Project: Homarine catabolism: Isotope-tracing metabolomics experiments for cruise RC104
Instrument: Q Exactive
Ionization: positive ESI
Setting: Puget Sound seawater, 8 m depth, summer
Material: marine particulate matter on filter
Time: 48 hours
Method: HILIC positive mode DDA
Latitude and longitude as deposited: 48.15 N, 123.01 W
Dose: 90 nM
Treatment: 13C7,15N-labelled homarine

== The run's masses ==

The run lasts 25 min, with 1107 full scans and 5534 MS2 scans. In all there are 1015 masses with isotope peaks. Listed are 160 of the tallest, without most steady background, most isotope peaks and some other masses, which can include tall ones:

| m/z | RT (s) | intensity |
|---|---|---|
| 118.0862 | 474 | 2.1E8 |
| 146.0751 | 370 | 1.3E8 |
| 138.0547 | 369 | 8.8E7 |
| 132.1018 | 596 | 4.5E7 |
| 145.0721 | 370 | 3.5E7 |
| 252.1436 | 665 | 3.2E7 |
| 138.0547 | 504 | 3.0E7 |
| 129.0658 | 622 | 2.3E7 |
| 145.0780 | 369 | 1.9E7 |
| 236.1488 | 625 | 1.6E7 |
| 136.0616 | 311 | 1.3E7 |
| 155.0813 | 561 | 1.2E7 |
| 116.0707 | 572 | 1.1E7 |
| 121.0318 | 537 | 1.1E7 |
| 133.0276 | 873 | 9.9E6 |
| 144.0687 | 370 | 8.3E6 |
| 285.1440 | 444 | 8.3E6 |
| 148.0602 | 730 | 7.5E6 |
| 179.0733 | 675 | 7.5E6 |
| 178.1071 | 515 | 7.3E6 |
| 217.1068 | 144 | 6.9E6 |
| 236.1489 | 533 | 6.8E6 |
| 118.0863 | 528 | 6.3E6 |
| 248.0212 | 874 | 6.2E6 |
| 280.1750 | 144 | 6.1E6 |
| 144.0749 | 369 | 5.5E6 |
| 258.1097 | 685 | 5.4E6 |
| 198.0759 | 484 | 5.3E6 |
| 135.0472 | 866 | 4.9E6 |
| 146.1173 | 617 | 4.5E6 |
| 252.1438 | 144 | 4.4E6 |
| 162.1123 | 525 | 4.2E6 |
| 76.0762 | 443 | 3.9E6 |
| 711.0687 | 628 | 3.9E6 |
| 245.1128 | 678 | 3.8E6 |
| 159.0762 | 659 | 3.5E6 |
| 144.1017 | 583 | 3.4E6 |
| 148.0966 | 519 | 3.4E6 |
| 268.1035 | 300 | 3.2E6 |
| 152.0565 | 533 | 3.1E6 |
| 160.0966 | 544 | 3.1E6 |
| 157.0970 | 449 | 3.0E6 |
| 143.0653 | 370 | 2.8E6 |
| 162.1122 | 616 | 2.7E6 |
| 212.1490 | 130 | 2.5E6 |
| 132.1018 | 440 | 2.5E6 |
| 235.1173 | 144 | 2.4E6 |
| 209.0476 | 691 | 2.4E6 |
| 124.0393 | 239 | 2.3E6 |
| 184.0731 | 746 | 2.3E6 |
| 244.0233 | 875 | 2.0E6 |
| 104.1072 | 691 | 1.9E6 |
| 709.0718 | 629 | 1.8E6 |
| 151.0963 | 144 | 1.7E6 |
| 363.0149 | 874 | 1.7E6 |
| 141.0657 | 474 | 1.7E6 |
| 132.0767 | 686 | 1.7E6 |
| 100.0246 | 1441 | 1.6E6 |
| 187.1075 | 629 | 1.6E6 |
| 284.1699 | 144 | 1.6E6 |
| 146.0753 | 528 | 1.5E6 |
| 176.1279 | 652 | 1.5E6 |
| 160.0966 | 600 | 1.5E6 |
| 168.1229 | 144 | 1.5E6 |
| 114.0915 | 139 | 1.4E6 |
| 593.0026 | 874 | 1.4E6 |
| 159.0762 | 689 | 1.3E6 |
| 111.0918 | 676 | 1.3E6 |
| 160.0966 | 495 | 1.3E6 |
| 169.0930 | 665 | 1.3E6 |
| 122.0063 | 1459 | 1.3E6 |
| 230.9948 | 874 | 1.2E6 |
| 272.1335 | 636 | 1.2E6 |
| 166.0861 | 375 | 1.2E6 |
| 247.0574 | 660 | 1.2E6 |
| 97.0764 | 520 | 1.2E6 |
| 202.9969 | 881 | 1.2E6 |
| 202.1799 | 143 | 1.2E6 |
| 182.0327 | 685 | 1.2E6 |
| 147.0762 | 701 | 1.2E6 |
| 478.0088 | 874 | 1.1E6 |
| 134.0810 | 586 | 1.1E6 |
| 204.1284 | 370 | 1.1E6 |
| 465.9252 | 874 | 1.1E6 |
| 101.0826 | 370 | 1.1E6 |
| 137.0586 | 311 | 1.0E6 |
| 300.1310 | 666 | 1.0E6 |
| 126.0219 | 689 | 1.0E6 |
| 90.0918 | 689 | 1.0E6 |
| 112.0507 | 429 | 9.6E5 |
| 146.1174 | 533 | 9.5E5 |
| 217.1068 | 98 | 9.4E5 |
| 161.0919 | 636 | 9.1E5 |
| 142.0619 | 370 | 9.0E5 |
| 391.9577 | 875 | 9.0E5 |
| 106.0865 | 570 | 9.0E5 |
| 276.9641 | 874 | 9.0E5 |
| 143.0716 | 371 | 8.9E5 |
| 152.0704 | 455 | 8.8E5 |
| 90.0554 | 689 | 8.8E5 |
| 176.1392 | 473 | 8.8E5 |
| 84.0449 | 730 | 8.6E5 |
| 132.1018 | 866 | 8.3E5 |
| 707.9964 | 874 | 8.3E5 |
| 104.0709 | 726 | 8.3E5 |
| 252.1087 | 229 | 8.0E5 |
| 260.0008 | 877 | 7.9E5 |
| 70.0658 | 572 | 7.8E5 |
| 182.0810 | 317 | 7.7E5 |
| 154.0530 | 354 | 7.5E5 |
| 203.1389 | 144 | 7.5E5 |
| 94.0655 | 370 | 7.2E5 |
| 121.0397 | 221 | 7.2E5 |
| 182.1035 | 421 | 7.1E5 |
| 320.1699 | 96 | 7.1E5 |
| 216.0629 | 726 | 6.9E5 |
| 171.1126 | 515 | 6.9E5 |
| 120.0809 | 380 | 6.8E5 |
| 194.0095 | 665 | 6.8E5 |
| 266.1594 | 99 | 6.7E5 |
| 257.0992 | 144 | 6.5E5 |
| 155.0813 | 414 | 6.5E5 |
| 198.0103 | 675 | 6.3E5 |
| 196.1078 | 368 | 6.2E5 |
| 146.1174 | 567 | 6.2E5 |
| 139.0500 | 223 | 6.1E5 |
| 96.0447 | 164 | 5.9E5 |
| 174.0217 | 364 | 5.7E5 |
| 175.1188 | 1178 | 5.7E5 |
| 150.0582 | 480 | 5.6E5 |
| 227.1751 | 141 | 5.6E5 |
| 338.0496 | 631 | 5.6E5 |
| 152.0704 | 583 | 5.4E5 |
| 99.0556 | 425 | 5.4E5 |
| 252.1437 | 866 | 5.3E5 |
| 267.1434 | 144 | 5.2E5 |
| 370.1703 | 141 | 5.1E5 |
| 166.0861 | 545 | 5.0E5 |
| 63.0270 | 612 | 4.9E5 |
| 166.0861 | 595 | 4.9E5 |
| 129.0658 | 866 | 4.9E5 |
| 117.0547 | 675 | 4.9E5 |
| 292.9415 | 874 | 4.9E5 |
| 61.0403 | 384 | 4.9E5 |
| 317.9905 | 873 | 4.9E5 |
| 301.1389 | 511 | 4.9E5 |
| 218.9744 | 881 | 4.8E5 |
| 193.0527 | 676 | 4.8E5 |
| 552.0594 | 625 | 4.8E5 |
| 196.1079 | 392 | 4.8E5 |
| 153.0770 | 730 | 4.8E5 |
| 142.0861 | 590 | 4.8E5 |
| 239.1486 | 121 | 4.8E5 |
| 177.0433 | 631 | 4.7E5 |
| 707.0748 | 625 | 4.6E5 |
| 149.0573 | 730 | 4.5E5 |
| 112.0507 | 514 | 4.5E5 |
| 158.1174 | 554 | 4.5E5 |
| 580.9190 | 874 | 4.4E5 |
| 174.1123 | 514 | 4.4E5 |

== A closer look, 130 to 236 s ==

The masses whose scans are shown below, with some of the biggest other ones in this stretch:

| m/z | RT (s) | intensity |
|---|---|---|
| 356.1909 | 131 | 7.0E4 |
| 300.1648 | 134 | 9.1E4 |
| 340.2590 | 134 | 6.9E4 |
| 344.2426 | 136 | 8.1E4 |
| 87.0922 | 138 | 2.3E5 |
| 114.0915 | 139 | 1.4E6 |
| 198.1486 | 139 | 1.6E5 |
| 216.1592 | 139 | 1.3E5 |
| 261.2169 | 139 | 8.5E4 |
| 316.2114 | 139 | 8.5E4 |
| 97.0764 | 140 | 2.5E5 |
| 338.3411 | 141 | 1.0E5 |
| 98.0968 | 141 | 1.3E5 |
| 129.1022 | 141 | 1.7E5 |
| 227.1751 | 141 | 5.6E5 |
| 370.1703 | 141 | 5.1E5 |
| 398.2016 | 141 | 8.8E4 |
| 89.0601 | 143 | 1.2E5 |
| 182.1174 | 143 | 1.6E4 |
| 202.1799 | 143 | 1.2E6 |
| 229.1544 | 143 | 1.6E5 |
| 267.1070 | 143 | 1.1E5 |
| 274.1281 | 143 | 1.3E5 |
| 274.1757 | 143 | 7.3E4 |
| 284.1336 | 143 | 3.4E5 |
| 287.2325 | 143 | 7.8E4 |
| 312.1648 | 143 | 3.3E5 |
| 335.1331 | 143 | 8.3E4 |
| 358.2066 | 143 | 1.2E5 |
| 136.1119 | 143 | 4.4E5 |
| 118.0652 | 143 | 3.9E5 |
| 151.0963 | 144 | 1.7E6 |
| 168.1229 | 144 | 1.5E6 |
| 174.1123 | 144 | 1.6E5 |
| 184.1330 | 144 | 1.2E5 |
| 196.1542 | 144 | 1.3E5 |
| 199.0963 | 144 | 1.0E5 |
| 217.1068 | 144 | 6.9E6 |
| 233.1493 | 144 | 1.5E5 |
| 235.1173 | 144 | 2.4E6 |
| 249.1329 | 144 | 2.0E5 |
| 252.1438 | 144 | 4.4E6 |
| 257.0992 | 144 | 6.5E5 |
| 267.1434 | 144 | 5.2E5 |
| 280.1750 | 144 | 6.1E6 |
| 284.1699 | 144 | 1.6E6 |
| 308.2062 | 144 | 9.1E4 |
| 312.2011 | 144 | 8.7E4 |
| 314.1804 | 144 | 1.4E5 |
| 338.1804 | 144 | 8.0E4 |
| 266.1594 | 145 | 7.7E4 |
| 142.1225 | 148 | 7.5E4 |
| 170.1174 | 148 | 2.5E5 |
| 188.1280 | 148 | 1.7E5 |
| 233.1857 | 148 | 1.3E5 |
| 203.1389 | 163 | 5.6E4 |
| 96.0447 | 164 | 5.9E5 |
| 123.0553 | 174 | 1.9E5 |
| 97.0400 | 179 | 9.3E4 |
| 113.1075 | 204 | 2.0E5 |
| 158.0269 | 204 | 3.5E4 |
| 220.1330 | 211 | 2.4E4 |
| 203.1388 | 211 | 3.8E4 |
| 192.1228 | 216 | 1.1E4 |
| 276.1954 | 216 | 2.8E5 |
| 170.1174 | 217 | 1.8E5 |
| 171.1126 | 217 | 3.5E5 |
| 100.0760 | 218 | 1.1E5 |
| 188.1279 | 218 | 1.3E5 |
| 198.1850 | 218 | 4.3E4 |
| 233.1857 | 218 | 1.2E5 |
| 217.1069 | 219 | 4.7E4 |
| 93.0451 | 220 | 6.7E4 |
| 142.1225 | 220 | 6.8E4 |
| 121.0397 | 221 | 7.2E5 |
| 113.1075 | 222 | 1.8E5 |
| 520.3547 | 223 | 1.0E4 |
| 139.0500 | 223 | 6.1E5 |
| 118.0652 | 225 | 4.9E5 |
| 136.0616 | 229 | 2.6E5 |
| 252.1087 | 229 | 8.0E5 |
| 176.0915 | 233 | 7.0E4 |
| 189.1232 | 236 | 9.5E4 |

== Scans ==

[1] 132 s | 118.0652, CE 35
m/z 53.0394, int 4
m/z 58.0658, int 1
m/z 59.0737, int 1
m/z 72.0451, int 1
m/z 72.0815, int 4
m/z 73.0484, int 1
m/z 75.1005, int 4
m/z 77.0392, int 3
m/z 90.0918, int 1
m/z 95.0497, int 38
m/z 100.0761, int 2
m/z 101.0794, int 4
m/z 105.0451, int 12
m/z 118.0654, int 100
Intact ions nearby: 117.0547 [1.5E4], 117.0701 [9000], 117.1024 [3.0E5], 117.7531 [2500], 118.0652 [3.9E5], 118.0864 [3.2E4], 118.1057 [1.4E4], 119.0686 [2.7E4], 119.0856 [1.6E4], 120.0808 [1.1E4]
Ion formula probably C8H8N+.

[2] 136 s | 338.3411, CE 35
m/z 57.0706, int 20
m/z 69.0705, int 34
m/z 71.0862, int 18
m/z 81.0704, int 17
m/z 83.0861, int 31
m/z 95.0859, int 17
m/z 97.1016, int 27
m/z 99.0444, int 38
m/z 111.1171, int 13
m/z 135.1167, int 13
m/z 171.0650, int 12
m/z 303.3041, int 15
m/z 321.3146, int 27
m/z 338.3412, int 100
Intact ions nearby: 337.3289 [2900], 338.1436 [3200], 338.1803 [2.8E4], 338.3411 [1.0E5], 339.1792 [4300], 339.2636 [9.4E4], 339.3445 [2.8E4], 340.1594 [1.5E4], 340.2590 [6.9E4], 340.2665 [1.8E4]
Composition C22H44NO+; not identified further. Confidence 1.00.

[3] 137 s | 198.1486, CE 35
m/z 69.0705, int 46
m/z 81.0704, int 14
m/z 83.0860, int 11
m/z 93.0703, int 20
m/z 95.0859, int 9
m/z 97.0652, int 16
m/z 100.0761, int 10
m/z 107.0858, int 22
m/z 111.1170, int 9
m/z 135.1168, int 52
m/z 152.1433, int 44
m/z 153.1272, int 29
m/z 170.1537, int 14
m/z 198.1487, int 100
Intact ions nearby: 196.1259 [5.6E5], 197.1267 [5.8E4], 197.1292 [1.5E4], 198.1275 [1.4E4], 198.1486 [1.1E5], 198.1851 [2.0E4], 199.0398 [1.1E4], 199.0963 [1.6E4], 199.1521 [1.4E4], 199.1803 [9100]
Composition C11H20NO2+; not identified further. Confidence 1.00.

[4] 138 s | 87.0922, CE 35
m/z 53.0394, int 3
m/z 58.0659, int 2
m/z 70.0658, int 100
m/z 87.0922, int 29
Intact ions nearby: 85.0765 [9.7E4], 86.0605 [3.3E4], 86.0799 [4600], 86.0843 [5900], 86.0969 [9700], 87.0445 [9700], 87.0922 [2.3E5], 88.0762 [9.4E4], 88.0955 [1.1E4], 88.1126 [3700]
C4H11N2+; most likely C4H10N2 as [M+H]+. No structure assigned. Confidence 0.85.
Possible structures for C4H10N2 [M+H]+ (probability):
- 2-methylprop-1-ene-1,1-diamine, CC(C)=C(N)N: 11%
- 1-imino-2-methylpropan-2-amine, CC(C)(N)C=N: 4%
- but-3-ene-1,1-diamine, C=CCC(N)N: 4%
- 2-(methylideneamino)propan-2-amine, C=NC(C)(C)N: 4%
- pyrrolidin-3-amine, NC1CCNC1: 3%
- not listed: 74%

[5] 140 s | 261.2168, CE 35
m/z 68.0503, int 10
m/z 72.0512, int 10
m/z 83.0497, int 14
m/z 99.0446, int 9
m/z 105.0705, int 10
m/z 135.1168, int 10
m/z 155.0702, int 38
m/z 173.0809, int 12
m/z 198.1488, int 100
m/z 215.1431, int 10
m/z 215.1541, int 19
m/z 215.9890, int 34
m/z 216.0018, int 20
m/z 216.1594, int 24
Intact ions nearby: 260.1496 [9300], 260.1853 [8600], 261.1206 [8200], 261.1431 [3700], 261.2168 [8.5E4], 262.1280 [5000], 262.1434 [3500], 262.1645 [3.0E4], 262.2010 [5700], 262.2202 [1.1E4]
Composition C13H29N2O3+; not identified further. Another ion of the same compound would help confirm this. Confidence 0.90.

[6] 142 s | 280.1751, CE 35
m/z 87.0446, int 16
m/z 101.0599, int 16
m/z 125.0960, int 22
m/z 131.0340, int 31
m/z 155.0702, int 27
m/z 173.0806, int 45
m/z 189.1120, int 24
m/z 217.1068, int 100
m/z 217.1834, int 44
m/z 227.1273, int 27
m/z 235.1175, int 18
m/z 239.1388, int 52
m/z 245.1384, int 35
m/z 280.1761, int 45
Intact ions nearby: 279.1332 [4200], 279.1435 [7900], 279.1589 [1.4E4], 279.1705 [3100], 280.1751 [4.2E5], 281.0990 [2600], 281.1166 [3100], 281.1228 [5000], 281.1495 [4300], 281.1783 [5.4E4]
C12H26NO6+; most likely C12H22O6 as [M+NH4]+. No structure assigned. Confidence 0.93.

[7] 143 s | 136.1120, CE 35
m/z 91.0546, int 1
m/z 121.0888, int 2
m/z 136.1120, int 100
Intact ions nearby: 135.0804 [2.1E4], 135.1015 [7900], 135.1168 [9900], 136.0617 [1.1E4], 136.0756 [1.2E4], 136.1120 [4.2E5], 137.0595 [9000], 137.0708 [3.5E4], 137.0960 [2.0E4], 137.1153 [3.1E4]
Composition C9H14N+; not identified further. This scan alone may not settle the call. Confidence 0.98.

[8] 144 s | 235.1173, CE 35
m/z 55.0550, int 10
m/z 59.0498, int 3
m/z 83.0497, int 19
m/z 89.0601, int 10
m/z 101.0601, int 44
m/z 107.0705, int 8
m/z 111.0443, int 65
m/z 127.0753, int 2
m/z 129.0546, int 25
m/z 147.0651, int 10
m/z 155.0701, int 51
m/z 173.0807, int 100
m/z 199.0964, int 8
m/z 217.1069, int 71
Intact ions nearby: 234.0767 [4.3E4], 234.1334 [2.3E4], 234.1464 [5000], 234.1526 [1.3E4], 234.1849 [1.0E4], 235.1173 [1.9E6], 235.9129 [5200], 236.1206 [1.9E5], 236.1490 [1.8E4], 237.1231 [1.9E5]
Elutes with scan 6, which has this ion among its fragments, so it may be a piece formed before the scan. Going by this scan only: Composition C10H19O6+; not identified further. Confidence 1.00. Likely class: Hydroxy acids and derivatives.

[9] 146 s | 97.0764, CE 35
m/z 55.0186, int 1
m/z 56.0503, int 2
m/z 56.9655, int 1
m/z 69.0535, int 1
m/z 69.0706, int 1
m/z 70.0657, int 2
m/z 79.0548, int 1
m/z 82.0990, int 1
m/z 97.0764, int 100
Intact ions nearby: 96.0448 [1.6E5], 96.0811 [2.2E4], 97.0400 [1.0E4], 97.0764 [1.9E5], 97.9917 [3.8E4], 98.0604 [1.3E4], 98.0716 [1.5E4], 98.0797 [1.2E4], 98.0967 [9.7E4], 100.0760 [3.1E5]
Mass differences fit HCN to 70.0657. Small ions: 70.0657 C4H8N+. Possible markers: 70.0657 (proline immonium).

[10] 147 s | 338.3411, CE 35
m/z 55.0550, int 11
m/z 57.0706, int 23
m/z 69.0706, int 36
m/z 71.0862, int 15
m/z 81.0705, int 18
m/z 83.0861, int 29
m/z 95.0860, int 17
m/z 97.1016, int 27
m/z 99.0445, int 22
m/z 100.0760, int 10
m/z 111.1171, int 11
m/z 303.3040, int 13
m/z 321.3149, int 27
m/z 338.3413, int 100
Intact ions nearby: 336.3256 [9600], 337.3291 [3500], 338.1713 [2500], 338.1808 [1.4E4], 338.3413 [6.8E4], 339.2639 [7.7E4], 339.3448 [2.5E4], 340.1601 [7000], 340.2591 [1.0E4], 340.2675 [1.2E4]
C22H44NO+; most likely C22H43NO as [M+H]+. No structure assigned. Confidence 0.93. Likely class: Fatty Acyls.

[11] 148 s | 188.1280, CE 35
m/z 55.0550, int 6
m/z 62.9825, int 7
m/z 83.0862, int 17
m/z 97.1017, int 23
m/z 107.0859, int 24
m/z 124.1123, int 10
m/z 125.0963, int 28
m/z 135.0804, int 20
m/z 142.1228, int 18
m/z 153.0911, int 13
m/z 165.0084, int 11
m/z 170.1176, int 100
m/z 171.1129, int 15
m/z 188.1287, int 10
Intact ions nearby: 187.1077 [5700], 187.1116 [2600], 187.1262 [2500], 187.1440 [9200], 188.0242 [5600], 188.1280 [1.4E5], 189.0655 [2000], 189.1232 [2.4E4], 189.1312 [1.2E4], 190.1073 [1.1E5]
Composition C9H18NO3+; not identified further. Confidence 1.00. Likely class: Fatty Acyls.

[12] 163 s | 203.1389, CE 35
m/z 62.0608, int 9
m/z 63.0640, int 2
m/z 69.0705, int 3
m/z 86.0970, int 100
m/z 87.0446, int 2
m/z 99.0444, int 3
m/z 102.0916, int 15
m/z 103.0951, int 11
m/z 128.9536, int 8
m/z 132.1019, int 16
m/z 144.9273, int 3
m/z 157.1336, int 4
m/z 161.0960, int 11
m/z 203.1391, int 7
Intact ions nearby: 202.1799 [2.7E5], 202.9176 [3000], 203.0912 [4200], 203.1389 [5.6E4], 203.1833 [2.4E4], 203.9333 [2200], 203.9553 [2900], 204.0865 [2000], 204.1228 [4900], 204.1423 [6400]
C9H19N2O3+; most likely C9H18N2O3 as [M+H]+. No structure assigned. Confidence 0.94. Likely class: Carboxylic acids and derivatives.
Possible structures for C9H18N2O3 [M+H]+ (probability):
- Ala-Ile, CCC(C)C(NC(=O)C(C)N)C(=O)O: 11%
- Ala-Leu, CC(C)CC(NC(=O)C(C)N)C(=O)O: 4%
- not listed: 85%

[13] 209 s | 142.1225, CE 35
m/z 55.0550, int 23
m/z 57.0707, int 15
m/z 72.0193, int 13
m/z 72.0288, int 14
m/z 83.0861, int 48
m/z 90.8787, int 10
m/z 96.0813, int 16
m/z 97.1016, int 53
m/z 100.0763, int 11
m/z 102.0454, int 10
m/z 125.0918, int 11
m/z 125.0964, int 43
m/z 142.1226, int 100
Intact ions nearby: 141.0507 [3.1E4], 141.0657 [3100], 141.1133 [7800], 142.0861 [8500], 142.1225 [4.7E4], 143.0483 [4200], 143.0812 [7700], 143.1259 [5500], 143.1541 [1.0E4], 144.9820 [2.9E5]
Composition C8H16NO+; not identified further. Confidence 0.97.
Possible structures for C8H15NO [M+H]+ (probability):
- 4-methyl-5-propylpyrrolidin-2-one, CCCC1NC(=O)CC1C: 13%
- 3,4,4,5-tetramethylpyrrolidin-2-one, CC1NC(=O)C(C)C1(C)C: 6%
- not listed: 81%

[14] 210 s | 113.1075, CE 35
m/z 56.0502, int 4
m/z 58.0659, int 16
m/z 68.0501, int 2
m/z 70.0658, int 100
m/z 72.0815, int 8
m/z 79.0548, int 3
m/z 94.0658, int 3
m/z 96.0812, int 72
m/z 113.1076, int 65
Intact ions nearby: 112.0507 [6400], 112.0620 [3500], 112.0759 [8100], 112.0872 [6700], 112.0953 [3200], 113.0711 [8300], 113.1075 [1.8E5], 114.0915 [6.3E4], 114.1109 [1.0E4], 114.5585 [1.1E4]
C6H13N2+; most likely C6H12N2 as [M+H]+. No structure assigned. Confidence 0.96.

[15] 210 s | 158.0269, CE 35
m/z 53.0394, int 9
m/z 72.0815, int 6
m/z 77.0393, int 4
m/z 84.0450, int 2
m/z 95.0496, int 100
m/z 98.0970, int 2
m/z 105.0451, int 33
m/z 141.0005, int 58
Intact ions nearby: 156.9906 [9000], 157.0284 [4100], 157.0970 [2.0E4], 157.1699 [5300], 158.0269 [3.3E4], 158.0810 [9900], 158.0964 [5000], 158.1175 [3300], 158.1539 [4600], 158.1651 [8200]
Benzenesulfonamide, C6H7NO2S, [M+H]+, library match (level 2). SMILES N=S(=O)(O)c1ccccc1

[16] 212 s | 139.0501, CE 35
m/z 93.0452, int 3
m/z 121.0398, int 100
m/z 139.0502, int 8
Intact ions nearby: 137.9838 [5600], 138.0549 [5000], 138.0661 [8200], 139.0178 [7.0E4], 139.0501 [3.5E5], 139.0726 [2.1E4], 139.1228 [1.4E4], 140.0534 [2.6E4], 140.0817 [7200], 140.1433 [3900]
C6H7N2O2+; most likely C6H6N2O2 as [M+H]+. No structure assigned. Confidence 0.98.
Possible structures for C6H6N2O2 [M+H]+ (probability):
- Urocanic acid, O=C(O)C=Cc1cnc[nH]1: 49%
- 2-aminonicotinic acid, Nc1ncccc1C(=O)O: 8%
- not listed: 43%

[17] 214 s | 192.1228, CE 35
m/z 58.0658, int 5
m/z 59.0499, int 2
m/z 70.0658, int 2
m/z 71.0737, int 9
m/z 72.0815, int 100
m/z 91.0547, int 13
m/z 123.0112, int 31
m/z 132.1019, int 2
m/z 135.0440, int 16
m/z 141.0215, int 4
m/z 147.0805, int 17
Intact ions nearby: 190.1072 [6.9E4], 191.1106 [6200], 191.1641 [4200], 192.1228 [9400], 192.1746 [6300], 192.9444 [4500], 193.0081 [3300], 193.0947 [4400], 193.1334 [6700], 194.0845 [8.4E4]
Composition C8H18NO4+; not identified further. Confidence 0.97.

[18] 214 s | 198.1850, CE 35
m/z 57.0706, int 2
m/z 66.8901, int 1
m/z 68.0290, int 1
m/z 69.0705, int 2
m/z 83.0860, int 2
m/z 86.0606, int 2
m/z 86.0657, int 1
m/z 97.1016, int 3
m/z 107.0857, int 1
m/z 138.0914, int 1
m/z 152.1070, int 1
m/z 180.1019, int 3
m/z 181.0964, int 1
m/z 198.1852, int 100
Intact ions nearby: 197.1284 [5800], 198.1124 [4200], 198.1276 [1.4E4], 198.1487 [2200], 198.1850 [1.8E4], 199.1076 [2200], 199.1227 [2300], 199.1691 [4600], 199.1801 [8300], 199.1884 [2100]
Composition C12H24NO+; not identified further. Confidence 0.98.

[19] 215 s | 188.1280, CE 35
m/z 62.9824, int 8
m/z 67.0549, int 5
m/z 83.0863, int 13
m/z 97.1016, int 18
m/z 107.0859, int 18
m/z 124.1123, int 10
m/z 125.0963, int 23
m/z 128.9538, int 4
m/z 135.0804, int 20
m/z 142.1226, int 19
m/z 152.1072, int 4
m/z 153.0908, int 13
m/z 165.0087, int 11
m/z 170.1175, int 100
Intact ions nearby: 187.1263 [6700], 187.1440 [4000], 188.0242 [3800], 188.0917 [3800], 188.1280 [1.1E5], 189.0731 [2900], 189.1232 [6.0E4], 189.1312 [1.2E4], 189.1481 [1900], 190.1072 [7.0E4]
Tentatively 9-amino-9-oxononanoic acid, NC(=O)CCCCCCCC(=O)O (C9H17NO3, [M+H]+). Confidence 0.51. Likely class: Fatty Acyls.
Possible structures for C9H17NO3 [M+H]+ (probability):
- 9-amino-9-oxononanoic acid, NC(=O)CCCCCCCC(=O)O: 51%
- 8-amino-7-oxononanoic acid, CC(N)C(=O)CCCCCC(=O)O: 7%
- 8-amino-2-methyl-8-oxooctanoic acid, CC(CCCCCC(N)=O)C(=O)O: 5%
- not listed: 37%

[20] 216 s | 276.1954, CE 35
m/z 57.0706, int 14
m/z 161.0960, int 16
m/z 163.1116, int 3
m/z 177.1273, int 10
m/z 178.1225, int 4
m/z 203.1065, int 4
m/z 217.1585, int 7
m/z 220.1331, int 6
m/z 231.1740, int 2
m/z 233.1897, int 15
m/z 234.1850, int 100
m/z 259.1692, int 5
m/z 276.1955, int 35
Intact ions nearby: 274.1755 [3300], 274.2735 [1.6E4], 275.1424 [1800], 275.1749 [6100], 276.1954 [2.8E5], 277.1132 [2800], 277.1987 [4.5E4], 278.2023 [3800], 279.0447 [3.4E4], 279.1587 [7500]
Composition C17H26NO2+; not identified further. Confidence 0.93.
Possible structures for C17H25NO2 [M+H]+ (probability):
- CC(C)(C)c1cc(C2CC(=O)N2)cc(C(C)(C)C)c1O (in silico): 10%
- 3-(3,5-ditert-butyl-2-hydroxyphenyl)prop-2-enamide, CC(C)(C)c1cc(C=CC(N)=O)c(O)c(C(C)(C)C)c1: 3%
- not listed: 87%

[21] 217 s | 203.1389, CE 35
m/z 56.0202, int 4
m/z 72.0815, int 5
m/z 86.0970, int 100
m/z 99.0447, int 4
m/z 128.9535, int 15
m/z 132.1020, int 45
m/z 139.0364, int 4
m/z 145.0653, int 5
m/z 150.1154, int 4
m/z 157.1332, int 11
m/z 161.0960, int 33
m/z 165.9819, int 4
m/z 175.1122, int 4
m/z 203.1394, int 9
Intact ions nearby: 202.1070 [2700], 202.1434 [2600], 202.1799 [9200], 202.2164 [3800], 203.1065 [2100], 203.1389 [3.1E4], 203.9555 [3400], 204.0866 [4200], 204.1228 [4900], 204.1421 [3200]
C9H19N2O3+; most likely C9H18N2O3 as [M+H]+. No structure assigned. Confidence 0.98. Likely class: Carboxylic acids and derivatives.
Possible structures for C9H18N2O3 [M+H]+ (probability):
- Ala-Ile, CCC(C)C(NC(=O)C(C)N)C(=O)O: 11%
- Ala-Leu, CC(C)CC(NC(=O)C(C)N)C(=O)O: 6%
- not listed: 83%

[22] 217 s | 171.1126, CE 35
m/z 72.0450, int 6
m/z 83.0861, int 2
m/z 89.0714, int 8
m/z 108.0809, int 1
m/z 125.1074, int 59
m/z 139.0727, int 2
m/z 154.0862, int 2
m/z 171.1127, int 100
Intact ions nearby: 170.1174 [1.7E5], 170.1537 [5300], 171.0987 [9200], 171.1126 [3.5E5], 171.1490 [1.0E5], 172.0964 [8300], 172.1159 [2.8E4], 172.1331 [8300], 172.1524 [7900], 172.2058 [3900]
C8H15N2O2+; most likely C8H14N2O2 as [M+H]+. No structure assigned. Confidence 0.85. Likely class: Carboxylic acids and derivatives.

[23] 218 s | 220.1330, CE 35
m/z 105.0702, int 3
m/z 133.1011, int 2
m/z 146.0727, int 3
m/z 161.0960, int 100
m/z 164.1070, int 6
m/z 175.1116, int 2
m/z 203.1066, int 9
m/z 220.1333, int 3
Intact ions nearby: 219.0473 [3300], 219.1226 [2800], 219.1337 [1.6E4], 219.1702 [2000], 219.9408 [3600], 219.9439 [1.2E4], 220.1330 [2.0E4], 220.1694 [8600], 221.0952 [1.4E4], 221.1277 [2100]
Composition C13H18NO2+; not identified further. Confidence 0.98.

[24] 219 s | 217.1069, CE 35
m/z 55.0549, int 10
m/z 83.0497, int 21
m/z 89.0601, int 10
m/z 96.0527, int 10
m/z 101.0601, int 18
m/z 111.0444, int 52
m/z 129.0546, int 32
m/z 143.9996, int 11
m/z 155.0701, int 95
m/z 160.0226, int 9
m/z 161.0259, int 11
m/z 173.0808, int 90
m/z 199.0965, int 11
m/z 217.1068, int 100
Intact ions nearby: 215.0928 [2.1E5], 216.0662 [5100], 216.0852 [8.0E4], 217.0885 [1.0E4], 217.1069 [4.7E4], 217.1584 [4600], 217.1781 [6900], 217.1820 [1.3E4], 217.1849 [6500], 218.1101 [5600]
Composition C10H17O5+; not identified further. Confidence 0.99.

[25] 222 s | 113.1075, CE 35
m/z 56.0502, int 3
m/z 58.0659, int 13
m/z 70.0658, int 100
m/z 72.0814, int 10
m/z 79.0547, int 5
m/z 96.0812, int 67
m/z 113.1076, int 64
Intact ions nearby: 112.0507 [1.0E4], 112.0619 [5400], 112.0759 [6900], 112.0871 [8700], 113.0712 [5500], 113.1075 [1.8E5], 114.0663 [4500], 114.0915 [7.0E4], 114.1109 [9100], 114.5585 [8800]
Composition C6H13N2+; not identified further. Confidence 1.00.

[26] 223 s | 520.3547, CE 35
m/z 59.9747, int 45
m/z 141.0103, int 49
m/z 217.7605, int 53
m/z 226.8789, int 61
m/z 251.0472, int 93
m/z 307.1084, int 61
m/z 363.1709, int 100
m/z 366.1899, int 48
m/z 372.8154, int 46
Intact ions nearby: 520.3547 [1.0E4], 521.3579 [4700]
Ion formula probably C30H51NO4P+. This scan alone may not settle the call.

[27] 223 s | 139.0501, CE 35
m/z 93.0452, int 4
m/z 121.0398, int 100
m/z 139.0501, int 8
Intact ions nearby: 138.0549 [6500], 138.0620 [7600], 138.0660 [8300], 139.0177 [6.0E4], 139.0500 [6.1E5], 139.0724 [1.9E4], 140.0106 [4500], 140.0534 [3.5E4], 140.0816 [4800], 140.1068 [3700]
[M+H]+ of C6H6N2O2, probably Urocanic acid, O=C(O)C=Cc1cnc[nH]1. Confidence 0.70.
Possible structures for C6H6N2O2 [M+H]+ (probability):
- Urocanic acid, O=C(O)C=Cc1cnc[nH]1: 70%
- not listed: 30%

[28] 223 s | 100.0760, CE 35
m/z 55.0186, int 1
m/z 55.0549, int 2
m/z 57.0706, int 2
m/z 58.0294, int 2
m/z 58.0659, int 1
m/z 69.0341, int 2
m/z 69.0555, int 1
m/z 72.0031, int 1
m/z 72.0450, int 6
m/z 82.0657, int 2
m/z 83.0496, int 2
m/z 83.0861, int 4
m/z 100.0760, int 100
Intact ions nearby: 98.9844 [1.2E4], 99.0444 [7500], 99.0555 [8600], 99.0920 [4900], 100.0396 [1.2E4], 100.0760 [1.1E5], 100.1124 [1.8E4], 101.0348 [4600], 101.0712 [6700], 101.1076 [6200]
C5H10NO+; most likely C5H9NO as [M+H]+. No structure assigned. Confidence 0.87.
Possible structures for C5H9NO [M+H]+ (probability):
- Butyl isocyanate, CCCCN=C=O: 16%
- 4-ethylazetidin-2-one, CCC1CC(=O)N1: 7%
- not listed: 77%

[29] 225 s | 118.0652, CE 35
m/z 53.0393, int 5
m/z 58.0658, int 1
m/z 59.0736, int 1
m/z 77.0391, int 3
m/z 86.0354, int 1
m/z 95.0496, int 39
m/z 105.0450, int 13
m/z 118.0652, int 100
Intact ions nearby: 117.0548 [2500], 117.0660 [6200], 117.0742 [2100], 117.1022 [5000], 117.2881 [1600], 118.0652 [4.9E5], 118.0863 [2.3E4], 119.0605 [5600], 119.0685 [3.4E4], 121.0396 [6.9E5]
Ion formula probably C8H8N+.

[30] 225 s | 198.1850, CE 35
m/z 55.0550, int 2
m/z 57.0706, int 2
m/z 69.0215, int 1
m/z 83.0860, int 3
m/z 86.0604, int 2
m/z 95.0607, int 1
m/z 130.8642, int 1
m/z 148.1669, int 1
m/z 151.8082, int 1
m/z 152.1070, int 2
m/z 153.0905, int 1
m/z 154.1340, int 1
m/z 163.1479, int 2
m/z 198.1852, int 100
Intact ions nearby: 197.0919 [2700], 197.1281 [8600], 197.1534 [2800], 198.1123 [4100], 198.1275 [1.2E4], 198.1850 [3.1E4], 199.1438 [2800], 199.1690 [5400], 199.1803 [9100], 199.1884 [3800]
Composition C12H24NO+; not identified further.

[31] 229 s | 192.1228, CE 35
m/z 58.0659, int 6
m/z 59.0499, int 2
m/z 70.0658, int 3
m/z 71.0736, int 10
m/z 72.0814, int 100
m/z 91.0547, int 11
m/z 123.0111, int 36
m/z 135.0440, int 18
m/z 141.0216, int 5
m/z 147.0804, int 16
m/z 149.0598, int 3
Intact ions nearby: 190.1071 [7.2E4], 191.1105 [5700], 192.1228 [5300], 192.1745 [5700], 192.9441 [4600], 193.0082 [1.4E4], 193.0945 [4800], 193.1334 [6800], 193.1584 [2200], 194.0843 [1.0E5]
Composition C8H18NO4+; not identified further. Confidence 0.97.

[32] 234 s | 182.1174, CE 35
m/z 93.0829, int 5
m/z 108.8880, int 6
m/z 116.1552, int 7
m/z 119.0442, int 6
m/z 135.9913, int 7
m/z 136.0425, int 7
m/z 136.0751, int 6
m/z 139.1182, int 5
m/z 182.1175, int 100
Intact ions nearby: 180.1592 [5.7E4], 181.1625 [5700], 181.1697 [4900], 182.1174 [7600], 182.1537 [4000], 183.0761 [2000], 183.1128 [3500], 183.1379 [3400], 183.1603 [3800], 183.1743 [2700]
Ion formula probably C10H16NO2+. The spectrum may be mixed.

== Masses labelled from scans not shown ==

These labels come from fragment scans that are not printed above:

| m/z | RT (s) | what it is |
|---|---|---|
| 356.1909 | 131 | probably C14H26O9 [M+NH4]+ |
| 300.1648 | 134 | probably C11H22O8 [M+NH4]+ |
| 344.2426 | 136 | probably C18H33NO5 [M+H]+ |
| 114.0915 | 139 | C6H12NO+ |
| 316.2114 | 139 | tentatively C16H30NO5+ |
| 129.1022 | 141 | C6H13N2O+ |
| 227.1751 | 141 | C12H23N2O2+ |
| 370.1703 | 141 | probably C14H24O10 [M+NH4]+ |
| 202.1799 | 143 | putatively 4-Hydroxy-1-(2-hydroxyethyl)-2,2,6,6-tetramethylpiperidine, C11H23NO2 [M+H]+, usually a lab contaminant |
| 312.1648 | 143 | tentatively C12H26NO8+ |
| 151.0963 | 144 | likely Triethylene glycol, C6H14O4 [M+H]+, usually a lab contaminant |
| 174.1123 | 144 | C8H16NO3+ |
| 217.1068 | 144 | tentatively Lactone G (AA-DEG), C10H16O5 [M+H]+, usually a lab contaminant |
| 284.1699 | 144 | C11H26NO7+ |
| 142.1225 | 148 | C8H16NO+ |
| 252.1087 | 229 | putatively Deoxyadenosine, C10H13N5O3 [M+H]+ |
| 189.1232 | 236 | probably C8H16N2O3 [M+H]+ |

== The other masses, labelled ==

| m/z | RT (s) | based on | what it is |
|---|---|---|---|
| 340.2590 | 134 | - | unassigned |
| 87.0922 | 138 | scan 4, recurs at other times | probably C4H10N2 [M+H]+ (perhaps background, or a peak's tail) |
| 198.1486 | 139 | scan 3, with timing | C11H20NO2+, probably an in-source fragment of the molecule that gives 261.2169 (C13H29N2O3+) |
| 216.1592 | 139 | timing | probably an in-source fragment of the molecule that gives 261.2169 (C13H29N2O3+) |
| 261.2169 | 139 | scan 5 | probably C13H29N2O3+ |
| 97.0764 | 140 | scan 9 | unassigned |
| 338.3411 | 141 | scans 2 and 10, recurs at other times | probably C22H43NO [M+H]+ (perhaps background, or a peak's tail) |
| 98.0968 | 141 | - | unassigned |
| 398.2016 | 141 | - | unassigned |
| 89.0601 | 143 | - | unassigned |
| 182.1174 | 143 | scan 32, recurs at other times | tentatively C10H16NO2+ (the spectrum may be mixed) (perhaps background, or a peak's tail) |
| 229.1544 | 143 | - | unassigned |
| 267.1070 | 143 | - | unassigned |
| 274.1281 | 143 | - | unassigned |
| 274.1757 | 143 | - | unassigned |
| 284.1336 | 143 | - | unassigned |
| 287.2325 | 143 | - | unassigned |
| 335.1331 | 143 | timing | probably [M+H-H2O]+ of the molecule that gives 370.1703 (C14H24O10) |
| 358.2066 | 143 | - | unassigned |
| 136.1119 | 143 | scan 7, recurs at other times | probably C9H14N+ (perhaps background, or a peak's tail) |
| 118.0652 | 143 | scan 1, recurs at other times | tentatively C8H8N+ (perhaps background, or a peak's tail) |
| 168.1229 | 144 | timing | probably [M+NH4]+ of the molecule that gives 151.0963 (likely Triethylene glycol), usually a lab contaminant |
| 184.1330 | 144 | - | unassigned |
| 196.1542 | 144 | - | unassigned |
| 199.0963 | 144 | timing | probably [M+H-H2O]+ of the molecule that gives 217.1068 (tentatively Lactone G (AA-DEG)), usually a lab contaminant |
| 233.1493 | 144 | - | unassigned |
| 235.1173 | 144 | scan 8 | C10H19O6+, which with 257.0992 and 252.1438 fits [M+H]+ of C10H18O6 |
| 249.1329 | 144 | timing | probably [M+H-H2O]+ of the molecule that gives 284.1699 (C11H22O7) |
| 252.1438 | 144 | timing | probably [M+NH4]+ of the molecule that gives 235.1173 (C10H18O6) |
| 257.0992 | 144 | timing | probably [M+Na]+ of the molecule that gives 235.1173 (C10H18O6) |
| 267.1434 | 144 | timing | probably [M+H]+ of the molecule that gives 284.1699 (C11H22O7) |
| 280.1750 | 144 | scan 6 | probably C12H22O6 [M+NH4]+ |
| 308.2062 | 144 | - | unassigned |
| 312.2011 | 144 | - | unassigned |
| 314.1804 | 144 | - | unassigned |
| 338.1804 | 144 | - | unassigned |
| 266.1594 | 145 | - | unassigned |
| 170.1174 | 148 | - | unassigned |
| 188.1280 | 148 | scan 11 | C9H18NO3+ |
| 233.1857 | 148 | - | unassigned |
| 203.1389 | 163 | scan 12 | probably C9H18N2O3 [M+H]+ |
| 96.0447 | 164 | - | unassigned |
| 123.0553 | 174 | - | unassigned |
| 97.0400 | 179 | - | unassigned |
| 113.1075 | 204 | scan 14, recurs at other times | probably C6H12N2 [M+H]+ (perhaps background, or a peak's tail) |
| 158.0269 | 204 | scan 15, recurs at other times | putatively Benzenesulfonamide, C6H7NO2S [M+H]+ (perhaps background, or a peak's tail) |
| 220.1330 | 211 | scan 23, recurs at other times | C13H18NO2+ (perhaps background, or a peak's tail) |
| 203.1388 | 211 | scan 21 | probably C9H18N2O3 [M+H]+ |
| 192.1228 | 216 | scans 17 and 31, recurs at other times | C8H18NO4+ (perhaps background, or a peak's tail) |
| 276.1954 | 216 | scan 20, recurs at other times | C17H26NO2+ (perhaps background, or a peak's tail) |
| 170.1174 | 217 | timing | probably [M+H-H2O]+ of the molecule that gives 188.1279 (tentatively 9-amino-9-oxononanoic acid) |
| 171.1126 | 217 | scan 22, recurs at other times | probably C8H14N2O2 [M+H]+ (perhaps background, or a peak's tail) |
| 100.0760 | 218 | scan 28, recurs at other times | probably C5H9NO [M+H]+ (perhaps background, or a peak's tail) |
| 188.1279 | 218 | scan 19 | tentatively 9-amino-9-oxononanoic acid, C9H17NO3 [M+H]+ |
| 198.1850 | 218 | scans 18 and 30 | C12H24NO+ |
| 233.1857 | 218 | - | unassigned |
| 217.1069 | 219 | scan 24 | C10H17O5+ |
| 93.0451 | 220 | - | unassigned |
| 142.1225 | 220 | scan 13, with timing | C8H16NO+, probably an in-source fragment of the molecule that gives 188.1279 (tentatively 9-amino-9-oxononanoic acid) |
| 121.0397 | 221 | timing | probably [M+H-H2O]+ of the molecule that gives 139.0500 (likely Urocanic acid) |
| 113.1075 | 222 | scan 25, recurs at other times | C6H13N2+ (perhaps background, or a peak's tail) |
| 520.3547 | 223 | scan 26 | tentatively C30H51NO4P+ |
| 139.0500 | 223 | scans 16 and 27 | likely Urocanic acid, C6H6N2O2 [M+H]+ |
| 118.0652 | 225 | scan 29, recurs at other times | tentatively C8H8N+ (perhaps background, or a peak's tail) |
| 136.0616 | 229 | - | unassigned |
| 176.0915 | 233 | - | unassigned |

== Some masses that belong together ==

- At 141 s, 2 masses probably come from one molecule, C14H24O10: 370.1703 [M+NH4]+ and 335.1331 [M+H-H2O]+.
- At 144 s, 2 masses probably come from one molecule, likely Triethylene glycol (C6H14O4), usually a lab contaminant: 151.0963 [M+H]+ and 168.1229 [M+NH4]+.
- At 144 s, 2 masses probably come from one molecule, tentatively Lactone G (AA-DEG) (C10H16O5), usually a lab contaminant: 217.1068 [M+H]+ and 199.0963 [M+H-H2O]+.
- At 144 s, 3 masses probably come from one molecule, C10H18O6: 235.1173 [M+H]+, 257.0992 [M+Na]+ and 252.1438 [M+NH4]+.
- At 144 s, 3 masses probably come from one molecule, C11H22O7: 284.1699 [M+NH4]+, 267.1434 [M+H]+ and 249.1329 [M+H-H2O]+.
- At 218 s, 3 masses probably come from one molecule, tentatively 9-amino-9-oxononanoic acid (C9H17NO3): 188.1279 [M+H]+, 170.1174 [M+H-H2O]+ and 142.1225 fragment.
- At 223 s, 2 masses probably come from one molecule, likely Urocanic acid (C6H6N2O2): 139.0500 [M+H]+ and 121.0397 [M+H-H2O]+.